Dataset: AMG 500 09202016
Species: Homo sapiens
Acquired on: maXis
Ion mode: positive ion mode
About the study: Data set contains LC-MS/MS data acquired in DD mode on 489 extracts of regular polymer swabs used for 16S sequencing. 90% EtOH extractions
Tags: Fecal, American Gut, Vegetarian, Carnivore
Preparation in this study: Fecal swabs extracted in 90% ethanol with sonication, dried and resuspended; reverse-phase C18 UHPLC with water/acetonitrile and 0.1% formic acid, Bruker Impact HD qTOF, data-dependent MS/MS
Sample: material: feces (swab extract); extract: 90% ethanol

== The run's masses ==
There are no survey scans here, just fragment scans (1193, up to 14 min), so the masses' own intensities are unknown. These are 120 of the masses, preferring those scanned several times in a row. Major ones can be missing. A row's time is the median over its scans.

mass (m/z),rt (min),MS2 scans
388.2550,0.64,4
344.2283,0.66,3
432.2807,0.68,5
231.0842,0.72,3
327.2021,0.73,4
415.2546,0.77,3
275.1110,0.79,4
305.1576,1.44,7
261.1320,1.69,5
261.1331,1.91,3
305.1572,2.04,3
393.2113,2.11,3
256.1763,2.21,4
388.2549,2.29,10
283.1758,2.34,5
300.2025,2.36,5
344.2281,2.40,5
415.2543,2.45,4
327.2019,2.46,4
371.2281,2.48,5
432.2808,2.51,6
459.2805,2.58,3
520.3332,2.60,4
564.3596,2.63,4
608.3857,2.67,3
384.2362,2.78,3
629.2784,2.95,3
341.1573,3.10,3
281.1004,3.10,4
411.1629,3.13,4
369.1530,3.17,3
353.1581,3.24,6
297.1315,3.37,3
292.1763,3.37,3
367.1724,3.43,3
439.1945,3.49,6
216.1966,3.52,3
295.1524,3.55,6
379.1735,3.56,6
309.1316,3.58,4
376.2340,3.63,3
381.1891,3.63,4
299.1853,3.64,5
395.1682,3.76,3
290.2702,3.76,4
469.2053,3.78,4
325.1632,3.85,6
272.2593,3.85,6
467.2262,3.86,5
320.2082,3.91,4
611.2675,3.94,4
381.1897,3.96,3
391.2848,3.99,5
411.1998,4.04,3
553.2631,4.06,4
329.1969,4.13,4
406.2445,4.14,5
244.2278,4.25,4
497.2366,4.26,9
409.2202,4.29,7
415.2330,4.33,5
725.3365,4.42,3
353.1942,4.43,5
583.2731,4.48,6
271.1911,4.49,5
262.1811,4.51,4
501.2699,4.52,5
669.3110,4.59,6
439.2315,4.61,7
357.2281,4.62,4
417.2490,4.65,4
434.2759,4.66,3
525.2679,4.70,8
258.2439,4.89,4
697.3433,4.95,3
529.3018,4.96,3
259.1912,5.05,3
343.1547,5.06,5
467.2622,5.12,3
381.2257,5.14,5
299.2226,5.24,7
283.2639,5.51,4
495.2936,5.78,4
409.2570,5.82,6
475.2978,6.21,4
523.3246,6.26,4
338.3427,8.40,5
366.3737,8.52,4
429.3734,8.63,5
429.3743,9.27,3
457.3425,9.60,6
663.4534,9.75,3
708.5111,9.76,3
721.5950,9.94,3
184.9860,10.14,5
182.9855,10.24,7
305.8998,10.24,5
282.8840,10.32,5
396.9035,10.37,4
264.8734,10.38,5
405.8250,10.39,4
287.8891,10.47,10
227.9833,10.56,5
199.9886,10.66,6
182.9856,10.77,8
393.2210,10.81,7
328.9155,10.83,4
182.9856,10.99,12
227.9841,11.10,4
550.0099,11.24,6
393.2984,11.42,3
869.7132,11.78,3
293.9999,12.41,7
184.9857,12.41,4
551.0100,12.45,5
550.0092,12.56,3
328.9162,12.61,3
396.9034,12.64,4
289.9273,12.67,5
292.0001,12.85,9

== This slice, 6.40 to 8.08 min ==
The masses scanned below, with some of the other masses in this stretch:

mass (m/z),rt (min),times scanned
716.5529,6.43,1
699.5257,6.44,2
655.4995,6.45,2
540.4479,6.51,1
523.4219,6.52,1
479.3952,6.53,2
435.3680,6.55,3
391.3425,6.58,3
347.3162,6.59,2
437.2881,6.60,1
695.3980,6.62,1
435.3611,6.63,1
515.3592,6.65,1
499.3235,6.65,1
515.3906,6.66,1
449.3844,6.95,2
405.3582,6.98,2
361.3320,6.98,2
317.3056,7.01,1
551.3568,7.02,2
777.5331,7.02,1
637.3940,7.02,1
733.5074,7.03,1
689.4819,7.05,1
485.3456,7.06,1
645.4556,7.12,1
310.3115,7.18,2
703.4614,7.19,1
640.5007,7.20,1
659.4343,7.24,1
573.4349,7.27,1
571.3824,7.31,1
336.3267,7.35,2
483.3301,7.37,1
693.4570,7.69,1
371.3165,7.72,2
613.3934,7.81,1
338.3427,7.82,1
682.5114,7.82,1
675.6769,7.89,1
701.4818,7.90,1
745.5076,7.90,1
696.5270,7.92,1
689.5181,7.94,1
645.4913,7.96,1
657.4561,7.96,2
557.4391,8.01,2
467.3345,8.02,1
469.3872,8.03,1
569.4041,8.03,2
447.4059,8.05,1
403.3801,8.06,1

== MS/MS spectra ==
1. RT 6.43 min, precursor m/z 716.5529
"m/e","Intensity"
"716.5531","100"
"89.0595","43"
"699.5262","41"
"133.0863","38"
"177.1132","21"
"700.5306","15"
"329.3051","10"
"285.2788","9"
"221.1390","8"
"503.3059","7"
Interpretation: [M+NH4]+ of C36H74O12; a weak lead is CCCCCCCCCCCCCCOCCOCCOCCOCCOCCOCCOCCOCCOCCOCCOCCO or something close to it. Confidence 0.52.
Assigned peaks:
m/z 716.5531 C36H78NO12+ precursor
m/z 699.5262 C36H75O12+ (loss of NH3)
m/z 503.3059 C22H47O12+
m/z 329.3051 C20H41O3+
m/z 285.2788 C18H37O2+
m/z 221.1390 C10H21O5+
m/z 177.1132 C8H17O4+
m/z 133.0863 C6H13O3+
m/z 89.0595 C4H9O2+
Ranked candidates for C36H74O12 [M+NH4]+:
CCCCCCCCCCCCCCOCCOCCOCCOCCOCCOCCOCCOCCOCCOCCOCCO, p=0.39
none of these, p=0.61

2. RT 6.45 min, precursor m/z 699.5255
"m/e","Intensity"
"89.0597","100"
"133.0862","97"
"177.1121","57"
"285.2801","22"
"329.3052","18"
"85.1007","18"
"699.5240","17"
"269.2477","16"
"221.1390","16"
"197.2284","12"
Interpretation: Comes out with scan 1, and the two masses fit one molecule, C36H74O12, as [M+NH4]+ there and [M+H]+ here. The ion is then C36H75O12+.
Assigned peaks:
m/z 699.5240 C36H75O12+ precursor
m/z 329.3052 C20H41O3+
m/z 285.2801 C18H37O2+
m/z 269.2477 C17H33O2+
m/z 221.1390 C10H21O5+
m/z 177.1121 C8H17O4+
m/z 133.0862 C6H13O3+
m/z 89.0597 C4H9O2+
m/z 85.1007 C6H13+
Ranked candidates for C36H74O12 [M+H]+:
CCCCCCCCCCCCCCOCCOCCOCCOCCOCCOCCOCCOCCOCCOCCOCCO, p=0.47
none of these, p=0.53

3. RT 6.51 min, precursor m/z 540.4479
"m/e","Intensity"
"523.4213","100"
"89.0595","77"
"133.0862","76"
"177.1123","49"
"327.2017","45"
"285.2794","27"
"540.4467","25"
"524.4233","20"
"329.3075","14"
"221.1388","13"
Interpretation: [M+NH4]+ of C28H58O8; a weak lead is CCCCCCCCCCCCCCOCCOCCOCCOCCOCCOCCOCCO or something close to it. Confidence 0.51.
Assigned peaks:
m/z 540.4467 C28H62NO8+ precursor
m/z 523.4213 C28H59O8+ (loss of NH3)
m/z 327.2017 C14H31O8+
m/z 285.2794 C18H37O2+

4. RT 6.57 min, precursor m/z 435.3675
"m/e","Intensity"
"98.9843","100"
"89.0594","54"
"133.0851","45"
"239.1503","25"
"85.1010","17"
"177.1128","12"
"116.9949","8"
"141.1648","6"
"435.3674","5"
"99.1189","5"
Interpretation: The ion is C24H51O6+. Confidence 1.00. Class: Organooxygen compounds.
Assigned peaks:
m/z 435.3674 C24H51O6+ precursor
m/z 239.1503 C10H23O6+
m/z 141.1648 C10H21+
m/z 85.1010 C6H13+

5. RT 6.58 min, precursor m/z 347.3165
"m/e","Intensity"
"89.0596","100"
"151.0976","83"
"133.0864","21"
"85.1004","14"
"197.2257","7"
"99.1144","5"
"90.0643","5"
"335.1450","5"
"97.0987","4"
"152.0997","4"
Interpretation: [M+H]+ of C20H42O4; probably 2-[2-(2-tetradecoxyethoxy)ethoxy]ethanol, CCCCCCCCCCCCCCOCCOCCOCCO or a near isomer. Confidence 0.72. Class: Organooxygen compounds.
Assigned peaks:
m/z 197.2257 C14H29+
m/z 151.0976 C6H15O4+
m/z 85.1004 C6H13+

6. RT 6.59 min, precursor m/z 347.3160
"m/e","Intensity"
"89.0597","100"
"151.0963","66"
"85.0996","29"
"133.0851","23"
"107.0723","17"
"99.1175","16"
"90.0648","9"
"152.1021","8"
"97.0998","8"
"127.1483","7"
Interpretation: [M+H]+ of C20H42O4; probably 2-[2-(2-tetradecoxyethoxy)ethoxy]ethanol, CCCCCCCCCCCCCCOCCOCCOCCO or a near isomer. Confidence 0.71.
Assigned peaks:
m/z 151.0963 C6H15O4+
m/z 127.1483 C9H19+
m/z 99.1175 C7H15+

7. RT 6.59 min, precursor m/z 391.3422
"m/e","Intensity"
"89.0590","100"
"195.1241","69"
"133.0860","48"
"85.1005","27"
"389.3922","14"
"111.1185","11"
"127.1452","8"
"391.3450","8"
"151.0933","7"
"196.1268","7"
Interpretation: C22H47O5+; most likely C22H46O5 as [M+H]+. No structure assigned. Confidence 0.95.
Assigned peaks:
m/z 391.3450 C22H47O5+ precursor
m/z 195.1241 C8H19O5+
m/z 85.1005 C6H13+
Ranked candidates for C22H46O5 [M+H]+:
2-[2-[2-(2-tetradecoxyethoxy)ethoxy]ethoxy]ethanol, CCCCCCCCCCCCCCOCCOCCOCCOCCO, p=0.48
none of these, p=0.52

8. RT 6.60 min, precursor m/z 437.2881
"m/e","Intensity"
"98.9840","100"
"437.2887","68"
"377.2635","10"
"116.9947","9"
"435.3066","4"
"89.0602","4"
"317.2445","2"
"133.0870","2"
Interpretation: C23H42NaO6+; most likely C23H42O6 as [M+Na]+. No structure assigned. Confidence 0.98.
Ranked candidates for C23H42O6 [M+Na]+:
CCCCCCCCCCCCCCC(OC(C)=O)C(COC(C)=O)OC(C)=O (in silico), p=0.07
methyl 9,10-diacetyloxyoctadecanoate, CCCCCCCCC(OC(C)=O)C(CCCCCCCC(=O)OC)OC(C)=O, p=0.05
CCCCCCCCCCCCCC(CC(COC(C)=O)OC(C)=O)OC(C)=O (in silico), p=0.03
none of these, p=0.85

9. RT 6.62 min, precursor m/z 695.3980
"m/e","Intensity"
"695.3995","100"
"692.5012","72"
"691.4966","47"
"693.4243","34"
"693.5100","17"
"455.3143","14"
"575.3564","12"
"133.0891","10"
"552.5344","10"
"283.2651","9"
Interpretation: No confident formula. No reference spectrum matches.

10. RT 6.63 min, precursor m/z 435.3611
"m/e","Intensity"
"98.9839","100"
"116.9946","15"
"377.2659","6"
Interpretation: C24H52O4P+; most likely C24H51O4P as [M+H]+. No structure assigned. Confidence 0.91. Class: Organic phosphoric acids and derivatives.
Assigned peaks:
m/z 98.9839 H4O4P+

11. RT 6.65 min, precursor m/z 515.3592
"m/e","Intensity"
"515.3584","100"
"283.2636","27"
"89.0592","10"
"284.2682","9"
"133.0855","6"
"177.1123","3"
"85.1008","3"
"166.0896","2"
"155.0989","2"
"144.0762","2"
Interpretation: Tentative composition C28H51O8+. This scan alone may not settle the call. Confidence 0.74.
Assigned peaks:
m/z 515.3584 C28H51O8+ precursor
m/z 283.2636 C18H35O2+
m/z 85.1008 C6H13+
Ranked candidates for C28H50O8 [M+H]+:
CC(C)(C)CC(C)(C)c1ccc(OCCOCCOCCOCCOCCOCCOCCO)cc1, p=0.14
none of these, p=0.86

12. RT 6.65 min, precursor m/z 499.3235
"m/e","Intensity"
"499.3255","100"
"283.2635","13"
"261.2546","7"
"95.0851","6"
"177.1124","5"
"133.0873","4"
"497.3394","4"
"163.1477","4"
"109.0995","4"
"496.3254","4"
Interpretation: Small ions: 163.1477 C12H19+, 95.0851 C7H11+. No confident formula. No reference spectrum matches.

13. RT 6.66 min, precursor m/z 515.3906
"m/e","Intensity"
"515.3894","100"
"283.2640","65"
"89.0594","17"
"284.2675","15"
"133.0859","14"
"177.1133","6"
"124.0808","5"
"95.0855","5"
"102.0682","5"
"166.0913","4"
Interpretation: Small ions: 95.0855 C7H11+, 89.0594 C4H9O2+. Often a marker: 89.0594 (polyethylene glycol unit); isomers are possible. No confident formula. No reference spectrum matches.

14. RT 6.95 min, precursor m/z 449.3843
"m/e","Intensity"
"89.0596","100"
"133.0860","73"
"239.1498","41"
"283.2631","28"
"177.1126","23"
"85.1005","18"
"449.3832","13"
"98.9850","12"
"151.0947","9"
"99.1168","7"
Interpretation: [M+H]+ of C25H52O6; a weak lead is CCCCCCCCCCCCCCCOCCOCCOCCOCCOCCO or something close to it. Confidence 0.52.
Assigned peaks:
m/z 449.3832 C25H53O6+ precursor
m/z 239.1498 C10H23O6+
m/z 99.1168 C7H15+
m/z 85.1005 C6H13+
Ranked candidates for C25H52O6 [M+H]+:
CCCCCCCCCCCCCCCOCCOCCOCCOCCOCCO, p=0.23
none of these, p=0.77

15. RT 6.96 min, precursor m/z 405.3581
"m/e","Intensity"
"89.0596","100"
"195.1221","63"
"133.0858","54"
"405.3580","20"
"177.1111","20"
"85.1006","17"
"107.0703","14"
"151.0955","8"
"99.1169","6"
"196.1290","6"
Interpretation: [M+H]+ of C23H48O5; a weak lead is 2-[2-[2-(2-pentadecoxyethoxy)ethoxy]ethoxy]ethanol, CCCCCCCCCCCCCCCOCCOCCOCCOCCO or something close to it. Confidence 0.69.
Assigned peaks:
m/z 405.3580 C23H49O5+ precursor
m/z 195.1221 C8H19O5+
m/z 107.0703 C4H11O3+
m/z 99.1169 C7H15+
m/z 85.1006 C6H13+

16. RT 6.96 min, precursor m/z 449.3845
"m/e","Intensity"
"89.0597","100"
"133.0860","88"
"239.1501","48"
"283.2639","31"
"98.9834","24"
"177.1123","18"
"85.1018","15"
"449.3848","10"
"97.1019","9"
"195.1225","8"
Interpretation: [M+H]+ of C25H52O6; a weak lead is CCCCCCCCCCCCCCCOCCOCCOCCOCCOCCO or something close to it. Confidence 0.52.
Assigned peaks:
m/z 449.3848 C25H53O6+ precursor
m/z 239.1501 C10H23O6+
m/z 195.1225 C8H19O5+
m/z 97.1019 C7H13+
m/z 85.1018 C6H13+
Ranked candidates for C25H52O6 [M+H]+:
CCCCCCCCCCCCCCCOCCOCCOCCOCCOCCO, p=0.23
none of these, p=0.77

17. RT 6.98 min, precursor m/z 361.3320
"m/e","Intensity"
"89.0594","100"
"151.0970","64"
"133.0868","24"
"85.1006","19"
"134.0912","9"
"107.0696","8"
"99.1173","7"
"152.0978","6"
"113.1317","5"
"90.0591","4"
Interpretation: [M+H]+ of C21H44O4; a weak lead is 2-[2-(2-pentadecoxyethoxy)ethoxy]ethanol, CCCCCCCCCCCCCCCOCCOCCOCCO or something close to it. Confidence 0.65. Class: Organooxygen compounds.
Assigned peaks:
m/z 151.0970 C6H15O4+
m/z 113.1317 C8H17+
m/z 107.0696 C4H11O3+
m/z 99.1173 C7H15+
m/z 85.1006 C6H13+

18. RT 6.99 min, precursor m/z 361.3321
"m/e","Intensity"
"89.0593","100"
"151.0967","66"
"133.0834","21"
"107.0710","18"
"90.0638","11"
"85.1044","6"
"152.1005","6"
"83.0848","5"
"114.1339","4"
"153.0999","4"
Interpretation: Small ions: 107.0710 C4H11O3+, 89.0593 C4H9O2+, 83.0848 C6H11+. Often a marker: 89.0593 (polyethylene glycol unit); isomers are possible. No confident formula. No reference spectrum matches.

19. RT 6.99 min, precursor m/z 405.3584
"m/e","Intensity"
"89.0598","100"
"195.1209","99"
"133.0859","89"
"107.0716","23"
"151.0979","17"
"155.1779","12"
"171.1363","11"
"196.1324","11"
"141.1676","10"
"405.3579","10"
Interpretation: [M+H]+ of C23H48O5; a weak lead is 2-[2-[2-(2-pentadecoxyethoxy)ethoxy]ethoxy]ethanol, CCCCCCCCCCCCCCCOCCOCCOCCOCCO or something close to it. This scan alone may not settle the call. Confidence 0.64.

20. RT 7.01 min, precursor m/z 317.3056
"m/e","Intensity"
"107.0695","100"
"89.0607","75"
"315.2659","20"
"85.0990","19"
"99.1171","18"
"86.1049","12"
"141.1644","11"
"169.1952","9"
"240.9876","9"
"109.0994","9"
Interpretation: Tentative composition C19H41O3+. This scan alone may not settle the call. Confidence 0.70.
Assigned peaks:
m/z 169.1952 C12H25+
m/z 141.1644 C10H21+
m/z 107.0695 C4H11O3+
m/z 99.1171 C7H15+
Ranked candidates for C19H40O3 [M+H]+:
2-methoxy-3-pentadecoxypropan-1-ol, CCCCCCCCCCCCCCCOCC(CO)OC, p=0.08
2-(2-pentadecoxyethoxy)ethanol, CCCCCCCCCCCCCCCOCCOCCO, p=0.03
none of these, p=0.89

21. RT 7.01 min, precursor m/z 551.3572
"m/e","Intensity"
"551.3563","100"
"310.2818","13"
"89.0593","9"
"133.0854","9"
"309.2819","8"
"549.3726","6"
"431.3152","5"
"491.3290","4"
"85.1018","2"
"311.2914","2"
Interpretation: Small ions: 89.0593 C4H9O2+, 85.1018 C6H13+. Often a marker: 89.0593 (polyethylene glycol unit); isomers are possible. No confident formula. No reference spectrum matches.

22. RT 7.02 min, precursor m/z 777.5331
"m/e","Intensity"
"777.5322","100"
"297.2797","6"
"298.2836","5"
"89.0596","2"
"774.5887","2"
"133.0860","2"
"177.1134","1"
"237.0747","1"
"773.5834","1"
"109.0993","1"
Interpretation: Tentative composition C39H78NaO13+. This ion alone may not settle the call. Confidence 0.69.
Assigned peaks:
m/z 777.5322 C39H78NaO13+ precursor
m/z 297.2797 C19H37O2+
m/z 177.1134 C8H17O4+
m/z 133.0860 C6H13O3+
m/z 89.0596 C4H9O2+

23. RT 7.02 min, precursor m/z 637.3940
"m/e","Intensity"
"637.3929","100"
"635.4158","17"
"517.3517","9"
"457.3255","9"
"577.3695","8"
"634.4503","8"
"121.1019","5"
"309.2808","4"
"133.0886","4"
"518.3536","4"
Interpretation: Small ions: 121.1019 C9H13+. No confident formula. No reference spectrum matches.

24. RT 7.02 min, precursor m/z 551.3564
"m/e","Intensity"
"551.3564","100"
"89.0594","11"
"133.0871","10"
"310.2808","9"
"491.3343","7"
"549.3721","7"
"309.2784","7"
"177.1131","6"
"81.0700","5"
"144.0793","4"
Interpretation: Precursor loses C2H4O2 to 491.3343. Small ions: 133.0871 C6H13O3+, 89.0594 C4H9O2+, 81.0700 C6H9+. Often a marker: 133.0871 (polyethylene glycol unit), 89.0594 (polyethylene glycol unit); isomers are possible. No confident formula. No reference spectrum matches.

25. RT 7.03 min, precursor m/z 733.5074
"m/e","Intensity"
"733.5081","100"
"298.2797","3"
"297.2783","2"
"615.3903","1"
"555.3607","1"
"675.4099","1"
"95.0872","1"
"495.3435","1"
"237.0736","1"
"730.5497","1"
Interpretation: Tentative composition C37H74NaO12+. This ion alone may not settle the call.

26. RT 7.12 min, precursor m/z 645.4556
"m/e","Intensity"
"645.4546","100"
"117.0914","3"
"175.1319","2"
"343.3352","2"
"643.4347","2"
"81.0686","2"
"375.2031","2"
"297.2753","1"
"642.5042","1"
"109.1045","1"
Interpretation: C33H66NaO10+; most likely C33H66O10 as [M+Na]+. No structure assigned. This ion alone may not settle the call. Confidence 0.81.
Assigned peaks:
m/z 645.4546 C33H66NaO10+ precursor
m/z 175.1319 C9H19O3+
m/z 117.0914 C6H13O2+

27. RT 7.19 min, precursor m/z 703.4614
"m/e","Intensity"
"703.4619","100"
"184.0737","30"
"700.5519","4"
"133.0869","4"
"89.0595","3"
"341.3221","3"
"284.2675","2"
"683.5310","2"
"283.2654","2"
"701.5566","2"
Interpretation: Small ions: 133.0869 C6H13O3+, 89.0595 C4H9O2+. No confident formula. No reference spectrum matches.

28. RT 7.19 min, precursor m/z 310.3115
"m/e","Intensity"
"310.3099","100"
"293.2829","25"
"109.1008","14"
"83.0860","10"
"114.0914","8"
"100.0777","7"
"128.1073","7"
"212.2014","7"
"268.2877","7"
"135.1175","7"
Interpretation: A weak lead: FA 20:1 amide, C20H39NO, [M+H]+. Confidence 0.58.
Assigned peaks:
m/z 310.3099 C20H40NO+ precursor
m/z 293.2829 C20H37O+ (loss of NH3)
m/z 212.2014 C13H26NO+ (loss of C7H14)
m/z 135.1175 C10H15+
m/z 128.1073 C7H14NO+
m/z 114.0914 C6H12NO+
m/z 109.1008 C8H13+
m/z 83.0860 C6H11+

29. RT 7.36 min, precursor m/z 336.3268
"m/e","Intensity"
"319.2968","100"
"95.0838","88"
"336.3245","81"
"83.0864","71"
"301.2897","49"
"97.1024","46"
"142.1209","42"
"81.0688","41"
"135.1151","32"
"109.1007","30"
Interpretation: The ion is C22H42NO+.

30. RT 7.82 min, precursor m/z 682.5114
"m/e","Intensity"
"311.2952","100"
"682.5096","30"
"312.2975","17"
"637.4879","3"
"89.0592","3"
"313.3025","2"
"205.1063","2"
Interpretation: Tentative composition C35H72NO11+. Confidence 0.50.
Assigned peaks:
m/z 682.5096 C35H72NO11+ precursor
m/z 311.2952 C20H39O2+
Ranked candidates for C35H68O11 [M+NH4]+:
CCCCCCCCCCCCCCCCCC(=O)OCCOCCOCCOCCOCCOCCOCCOCC(=O)OC, p=0.12
CCCCCCCCCCCCCCCCCC(=O)OCCOCCOCCOCCOCCOCCOCCOCCC(=O)O, p=0.06
CCCCCCCCCCCCCCCCCC(=O)OCCOCCOCCOCCOCCOCCOCCOCCOC=O (in silico), p=0.05
none of these, p=0.77

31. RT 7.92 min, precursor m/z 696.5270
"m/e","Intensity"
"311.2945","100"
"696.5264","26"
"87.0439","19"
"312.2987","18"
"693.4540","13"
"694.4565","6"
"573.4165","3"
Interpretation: C36H74NO11+; most likely C36H70O11 as [M+NH4]+. No structure assigned. Confidence 0.92. Class: Fatty Acyls.
Assigned peaks:
m/z 696.5264 C36H74NO11+ precursor
m/z 311.2945 C20H39O2+
m/z 87.0439 C4H7O2+
Ranked candidates for C36H70O11 [M+NH4]+:
CCCCCCCCCCCCCCCCCC(=O)OCCOCCOCCOCCOCCOCCOCCOCCOC(C)=O, p=0.34
CCCCCCCCCCCCCCCCCC(=O)OCCOCCOCCOCCOCCOCCOCCOCCC(=O)OC, p=0.27
none of these, p=0.39

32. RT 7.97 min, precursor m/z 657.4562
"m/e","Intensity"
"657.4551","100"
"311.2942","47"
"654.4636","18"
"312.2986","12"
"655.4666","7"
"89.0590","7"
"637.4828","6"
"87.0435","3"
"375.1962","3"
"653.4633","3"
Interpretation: C34H66NaO10+; most likely C34H66O10 as [M+Na]+. No structure assigned. Confidence 0.71.
Assigned peaks:
m/z 657.4551 C34H66NaO10+ precursor
m/z 311.2942 C20H39O2+
m/z 87.0435 C4H7O2+
Ranked candidates for C34H66O10 [M+Na]+:
CCCCCCCCCCCCCCCCCC(=O)OCCOCCOCCOCCOCCOCCOCCOC(C)=O, p=0.49
none of these, p=0.51

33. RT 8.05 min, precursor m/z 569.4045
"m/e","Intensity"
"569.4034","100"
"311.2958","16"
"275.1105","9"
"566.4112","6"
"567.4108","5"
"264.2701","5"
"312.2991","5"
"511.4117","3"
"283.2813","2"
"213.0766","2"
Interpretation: No confident formula. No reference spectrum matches.

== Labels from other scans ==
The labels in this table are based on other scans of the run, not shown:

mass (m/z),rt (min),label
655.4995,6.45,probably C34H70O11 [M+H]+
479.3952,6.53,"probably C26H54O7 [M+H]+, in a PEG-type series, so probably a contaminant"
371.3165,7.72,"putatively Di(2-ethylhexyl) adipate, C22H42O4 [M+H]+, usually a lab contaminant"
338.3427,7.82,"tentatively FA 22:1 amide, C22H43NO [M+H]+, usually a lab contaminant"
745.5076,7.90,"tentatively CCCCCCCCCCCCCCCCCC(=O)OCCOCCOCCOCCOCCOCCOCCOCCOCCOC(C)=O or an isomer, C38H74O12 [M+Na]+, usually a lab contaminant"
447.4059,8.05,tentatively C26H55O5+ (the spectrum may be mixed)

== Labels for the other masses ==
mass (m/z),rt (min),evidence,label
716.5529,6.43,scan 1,"tentatively CCCCCCCCCCCCCCOCCOCCOCCOCCOCCOCCOCCOCCOCCOCCOCCO or an isomer, C36H74O12 [M+NH4]+, usually a lab contaminant"
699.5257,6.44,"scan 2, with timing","probably [M+H]+ of the molecule that gives 716.5529 (C36H74O12), usually a lab contaminant"
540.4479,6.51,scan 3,"tentatively CCCCCCCCCCCCCCOCCOCCOCCOCCOCCOCCOCCO or an isomer, C28H58O8 [M+NH4]+, usually a lab contaminant"
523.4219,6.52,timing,"probably [M+H]+ of the molecule that gives 540.4479 (tentatively CCCCCCCCCCCCCCOCCOCCOCCOCCOCCOCCOCCO or an isomer), usually a lab contaminant"
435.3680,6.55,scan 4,"C24H51O6+, in a PEG-type series, so probably a contaminant"
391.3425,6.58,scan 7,"probably C22H46O5 [M+H]+, in a PEG-type series, so probably a contaminant"
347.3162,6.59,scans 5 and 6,"likely 2-[2-(2-tetradecoxyethoxy)ethoxy]ethanol or an isomer, C20H42O4 [M+H]+, usually a lab contaminant"
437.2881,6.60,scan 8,probably C23H42O6 [M+Na]+
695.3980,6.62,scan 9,unknown
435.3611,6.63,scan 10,probably C24H51O4P [M+H]+
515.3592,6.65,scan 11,tentatively C28H51O8+
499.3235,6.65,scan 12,unknown
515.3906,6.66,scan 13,unknown
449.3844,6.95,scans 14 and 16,"tentatively CCCCCCCCCCCCCCCOCCOCCOCCOCCOCCO or an isomer, C25H52O6 [M+H]+, usually a lab contaminant"
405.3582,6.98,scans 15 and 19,"tentatively 2-[2-[2-(2-pentadecoxyethoxy)ethoxy]ethoxy]ethanol or an isomer, C23H48O5 [M+H]+, usually a lab contaminant"
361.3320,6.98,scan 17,"tentatively 2-[2-(2-pentadecoxyethoxy)ethoxy]ethanol or an isomer, C21H44O4 [M+H]+, usually a lab contaminant"
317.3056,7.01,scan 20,tentatively C19H41O3+
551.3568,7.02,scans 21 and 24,unknown
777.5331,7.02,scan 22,tentatively C39H78NaO13+
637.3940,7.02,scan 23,unknown
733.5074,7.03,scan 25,tentatively C37H74NaO12+
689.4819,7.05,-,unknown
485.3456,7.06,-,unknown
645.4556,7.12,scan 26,probably C33H66O10 [M+Na]+
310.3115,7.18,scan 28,"tentatively FA 20:1 amide, C20H39NO [M+H]+"
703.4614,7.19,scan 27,unknown
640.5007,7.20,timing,probably [M+NH4]+ of the molecule that gives 645.4556 (C33H66O10)
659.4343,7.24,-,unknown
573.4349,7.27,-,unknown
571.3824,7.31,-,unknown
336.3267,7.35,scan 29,probably C22H42NO+
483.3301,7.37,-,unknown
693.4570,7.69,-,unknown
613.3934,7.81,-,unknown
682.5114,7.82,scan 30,tentatively C35H72NO11+
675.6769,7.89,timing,"probably [2M+H]+ of the molecule that gives 338.3427 (tentatively FA 22:1 amide), usually a lab contaminant"
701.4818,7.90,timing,probably [M+Na]+ of the molecule that gives 696.5270 (C36H70O11)
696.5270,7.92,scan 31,probably C36H70O11 [M+NH4]+
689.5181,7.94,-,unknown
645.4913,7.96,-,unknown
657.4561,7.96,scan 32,probably C34H66O10 [M+Na]+
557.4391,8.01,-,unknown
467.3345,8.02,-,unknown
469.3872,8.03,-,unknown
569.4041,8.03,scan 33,unknown
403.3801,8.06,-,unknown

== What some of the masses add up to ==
- At 6.43 min, 2 masses probably come from one molecule, tentatively CCCCCCCCCCCCCCOCCOCCOCCOCCOCCOCCOCCOCCOCCOCCOCCO or an isomer (C36H74O12), usually a lab contaminant: 716.5529 [M+NH4]+ and 699.5257 [M+H]+.
- At 6.51 min, 2 masses probably come from one molecule, tentatively CCCCCCCCCCCCCCOCCOCCOCCOCCOCCOCCOCCO or an isomer (C28H58O8), usually a lab contaminant: 540.4479 [M+NH4]+ and 523.4219 [M+H]+.
- At 7.12 min, 2 masses probably come from one molecule, C33H66O10: 645.4556 [M+Na]+ and 640.5007 [M+NH4]+.
- At 7.82 min, 2 masses probably come from one molecule, tentatively FA 22:1 amide (C22H43NO), usually a lab contaminant: 338.3427 [M+H]+ and 675.6769 [2M+H]+.
- At 7.92 min, 2 masses probably come from one molecule, C36H70O11: 696.5270 [M+NH4]+ and 701.4818 [M+Na]+.